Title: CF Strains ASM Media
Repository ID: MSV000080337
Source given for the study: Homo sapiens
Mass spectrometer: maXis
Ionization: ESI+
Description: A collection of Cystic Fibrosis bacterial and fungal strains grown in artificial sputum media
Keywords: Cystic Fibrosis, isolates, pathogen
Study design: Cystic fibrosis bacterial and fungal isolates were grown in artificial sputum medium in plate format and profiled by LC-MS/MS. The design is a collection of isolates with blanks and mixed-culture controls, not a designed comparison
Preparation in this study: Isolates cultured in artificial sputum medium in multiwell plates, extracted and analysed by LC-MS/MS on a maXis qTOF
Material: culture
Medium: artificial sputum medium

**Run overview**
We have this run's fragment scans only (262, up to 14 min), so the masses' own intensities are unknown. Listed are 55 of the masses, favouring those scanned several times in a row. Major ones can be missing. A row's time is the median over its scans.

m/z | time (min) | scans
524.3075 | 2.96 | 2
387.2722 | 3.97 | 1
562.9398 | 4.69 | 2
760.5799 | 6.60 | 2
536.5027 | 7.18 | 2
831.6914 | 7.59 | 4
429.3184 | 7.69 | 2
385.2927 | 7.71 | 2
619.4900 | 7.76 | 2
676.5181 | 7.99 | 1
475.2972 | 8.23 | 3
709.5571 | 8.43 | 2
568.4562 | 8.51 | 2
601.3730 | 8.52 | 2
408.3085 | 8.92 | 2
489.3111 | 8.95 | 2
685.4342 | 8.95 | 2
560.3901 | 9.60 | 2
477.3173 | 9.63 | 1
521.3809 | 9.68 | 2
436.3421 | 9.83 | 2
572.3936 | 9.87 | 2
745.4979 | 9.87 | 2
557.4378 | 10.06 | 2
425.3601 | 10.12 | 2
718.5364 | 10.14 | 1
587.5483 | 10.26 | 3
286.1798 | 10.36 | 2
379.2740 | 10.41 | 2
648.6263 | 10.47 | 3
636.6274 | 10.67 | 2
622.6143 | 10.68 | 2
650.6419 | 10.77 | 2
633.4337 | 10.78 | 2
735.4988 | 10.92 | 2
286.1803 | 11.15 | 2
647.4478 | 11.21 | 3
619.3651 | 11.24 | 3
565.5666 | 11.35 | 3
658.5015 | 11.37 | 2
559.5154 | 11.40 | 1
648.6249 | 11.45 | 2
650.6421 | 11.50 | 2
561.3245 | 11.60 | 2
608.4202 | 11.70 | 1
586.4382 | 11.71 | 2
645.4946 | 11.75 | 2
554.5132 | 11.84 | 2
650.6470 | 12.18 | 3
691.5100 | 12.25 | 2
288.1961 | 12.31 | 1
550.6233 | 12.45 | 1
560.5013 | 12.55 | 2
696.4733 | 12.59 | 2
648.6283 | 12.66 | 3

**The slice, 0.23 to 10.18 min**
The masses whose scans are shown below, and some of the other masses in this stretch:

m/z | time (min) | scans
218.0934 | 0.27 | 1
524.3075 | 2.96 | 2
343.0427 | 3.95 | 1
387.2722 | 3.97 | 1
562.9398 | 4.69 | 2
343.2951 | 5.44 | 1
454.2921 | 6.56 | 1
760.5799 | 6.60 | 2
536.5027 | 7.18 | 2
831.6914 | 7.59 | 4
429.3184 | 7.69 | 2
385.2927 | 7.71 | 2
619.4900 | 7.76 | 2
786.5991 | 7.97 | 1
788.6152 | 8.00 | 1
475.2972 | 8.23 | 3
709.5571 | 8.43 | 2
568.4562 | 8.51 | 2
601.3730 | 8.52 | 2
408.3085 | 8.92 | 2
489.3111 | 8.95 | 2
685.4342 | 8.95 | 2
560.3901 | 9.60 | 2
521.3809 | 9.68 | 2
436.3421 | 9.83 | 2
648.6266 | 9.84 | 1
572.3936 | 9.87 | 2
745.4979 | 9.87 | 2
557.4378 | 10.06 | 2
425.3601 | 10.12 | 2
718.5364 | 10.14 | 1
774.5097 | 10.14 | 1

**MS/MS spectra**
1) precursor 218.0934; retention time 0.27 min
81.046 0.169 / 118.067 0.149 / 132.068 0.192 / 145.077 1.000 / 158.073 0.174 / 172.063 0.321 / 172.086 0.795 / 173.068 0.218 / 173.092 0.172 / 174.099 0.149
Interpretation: C11H12N3O2+; most likely C11H11N3O2 as [M+H]+. No structure assigned. (p = 0.93).
Assigned peaks: 172.086: C10H10N3+ loss of CH2O2 | 145.077: C9H9N2+ loss of C2H3NO2

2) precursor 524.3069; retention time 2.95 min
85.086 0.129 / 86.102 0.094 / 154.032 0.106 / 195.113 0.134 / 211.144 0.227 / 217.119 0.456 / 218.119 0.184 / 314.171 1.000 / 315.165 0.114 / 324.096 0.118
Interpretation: Unknown.

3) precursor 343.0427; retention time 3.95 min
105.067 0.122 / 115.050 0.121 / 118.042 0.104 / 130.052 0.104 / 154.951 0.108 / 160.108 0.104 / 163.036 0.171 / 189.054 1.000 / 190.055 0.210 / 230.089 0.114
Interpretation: Ranked ion formulas (unconfirmed): C13H15N2O5S2+ 0.26.

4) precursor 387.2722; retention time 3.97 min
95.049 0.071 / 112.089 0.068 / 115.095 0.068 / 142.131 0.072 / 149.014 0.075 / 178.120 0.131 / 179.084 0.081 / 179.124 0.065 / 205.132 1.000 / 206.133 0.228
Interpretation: The ion is C20H36N4NaO2+. A better scan would help confirm this. (p = 0.96).
Assigned peaks: 178.120: C9H17NNaO+ | 95.049: C6H7O+

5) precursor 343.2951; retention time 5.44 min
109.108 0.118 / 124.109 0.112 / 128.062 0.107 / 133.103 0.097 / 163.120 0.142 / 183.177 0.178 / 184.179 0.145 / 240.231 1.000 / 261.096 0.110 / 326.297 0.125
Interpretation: The ion is C19H39N2O3+. (p = 0.97).
Assigned peaks: 240.231: C15H30NO+ | 133.103: C10H13+

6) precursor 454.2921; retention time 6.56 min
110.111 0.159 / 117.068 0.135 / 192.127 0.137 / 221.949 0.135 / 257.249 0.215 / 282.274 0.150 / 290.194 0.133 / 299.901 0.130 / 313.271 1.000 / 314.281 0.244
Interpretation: Level 3: LPE 16:0 | C21H44NO7P | [M+H]+. Branching and the place of the chain on the backbone are not determined.
Assigned peaks: 313.271: C19H37O3+ | 257.249: C16H33O2+

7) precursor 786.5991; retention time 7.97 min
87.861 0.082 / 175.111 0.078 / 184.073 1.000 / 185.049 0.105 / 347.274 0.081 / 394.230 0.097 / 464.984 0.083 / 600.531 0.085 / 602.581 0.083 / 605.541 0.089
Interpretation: The ion is C44H85NO8P+. (p = 0.93).
Assigned peaks: 347.274: C26H35+ | 184.073: C5H15NO4P+ | 175.111: C12H15O+

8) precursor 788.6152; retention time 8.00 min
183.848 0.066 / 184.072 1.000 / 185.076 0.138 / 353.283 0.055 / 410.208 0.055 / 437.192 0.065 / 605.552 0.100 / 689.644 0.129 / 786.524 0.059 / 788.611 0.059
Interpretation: Lipid: PC 36:1 (C44H86NO8P, [M+H]+).
Assigned peaks: 788.611: C44H87NO8P+ (precursor) | 605.552: C39H73O4+ | 184.072: C5H15NO4P+

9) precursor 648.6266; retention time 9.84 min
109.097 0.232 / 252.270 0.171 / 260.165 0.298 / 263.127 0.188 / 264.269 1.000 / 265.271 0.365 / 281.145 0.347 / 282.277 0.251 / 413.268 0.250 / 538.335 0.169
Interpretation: ceramide; Cer 18:1;O2/24:1; C42H81NO3; [M+H]+.
Assigned peaks: 282.277: C18H36NO+ | 264.269: C18H34N+ | 252.270: C17H34N+

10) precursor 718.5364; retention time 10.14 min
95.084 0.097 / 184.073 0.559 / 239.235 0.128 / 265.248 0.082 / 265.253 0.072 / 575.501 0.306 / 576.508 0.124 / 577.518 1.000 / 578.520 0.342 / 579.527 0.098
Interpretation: The ion is C39H77NO8P+. (p = 0.99). Likely class: Glycerophospholipids.
Assigned peaks: 577.518: C37H69O4+ | 576.508: C33H71NO4P+ | 575.501: C37H67O4+ | 265.253: C18H33O+ | 239.235: C16H31O+ | 184.073: C5H15NO4P+

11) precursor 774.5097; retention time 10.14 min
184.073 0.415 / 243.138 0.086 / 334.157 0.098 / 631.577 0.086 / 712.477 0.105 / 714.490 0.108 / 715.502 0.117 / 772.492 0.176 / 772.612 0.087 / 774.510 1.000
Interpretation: PC 36:8, C44H72NO8P, [M+H]+; phosphatidylcholine by its class-specific fragments.
Assigned peaks: 774.510: C44H73NO8P+ (precursor) | 714.490: C42H69NO6P+ loss of C2H4O2 | 243.138: C16H19O2+ | 184.073: C5H15NO4P+

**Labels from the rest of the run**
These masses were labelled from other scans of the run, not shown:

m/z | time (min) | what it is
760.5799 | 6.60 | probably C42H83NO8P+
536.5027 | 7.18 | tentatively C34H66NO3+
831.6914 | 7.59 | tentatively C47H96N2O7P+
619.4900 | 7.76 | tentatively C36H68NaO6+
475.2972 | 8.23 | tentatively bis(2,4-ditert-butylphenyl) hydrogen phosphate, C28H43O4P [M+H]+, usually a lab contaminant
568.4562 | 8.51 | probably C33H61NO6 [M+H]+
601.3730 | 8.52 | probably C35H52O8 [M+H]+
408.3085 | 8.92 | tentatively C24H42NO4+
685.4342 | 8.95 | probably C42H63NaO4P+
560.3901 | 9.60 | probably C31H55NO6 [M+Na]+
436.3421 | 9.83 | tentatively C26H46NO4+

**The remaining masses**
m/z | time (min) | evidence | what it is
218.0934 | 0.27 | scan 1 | probably C11H11N3O2 [M+H]+
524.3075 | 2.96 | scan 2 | unlabelled
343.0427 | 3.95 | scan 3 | unlabelled
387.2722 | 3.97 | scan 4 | probably C20H36N4NaO2+
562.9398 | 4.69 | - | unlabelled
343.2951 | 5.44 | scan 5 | C19H39N2O3+
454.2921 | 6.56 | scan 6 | LPE 16:0, C21H44NO7P [M+H]+
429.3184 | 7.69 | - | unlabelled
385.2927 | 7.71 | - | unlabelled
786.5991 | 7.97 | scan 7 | C44H85NO8P+
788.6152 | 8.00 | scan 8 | PC 36:1, C44H86NO8P [M+H]+
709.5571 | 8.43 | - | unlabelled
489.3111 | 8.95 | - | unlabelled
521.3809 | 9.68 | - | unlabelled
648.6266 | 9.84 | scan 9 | Cer 18:1;O2/24:1, C42H81NO3 [M+H]+
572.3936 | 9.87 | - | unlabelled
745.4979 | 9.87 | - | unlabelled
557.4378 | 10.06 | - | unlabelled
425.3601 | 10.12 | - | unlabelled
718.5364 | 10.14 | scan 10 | C39H77NO8P+
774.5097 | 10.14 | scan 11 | PC 36:8, C44H72NO8P [M+H]+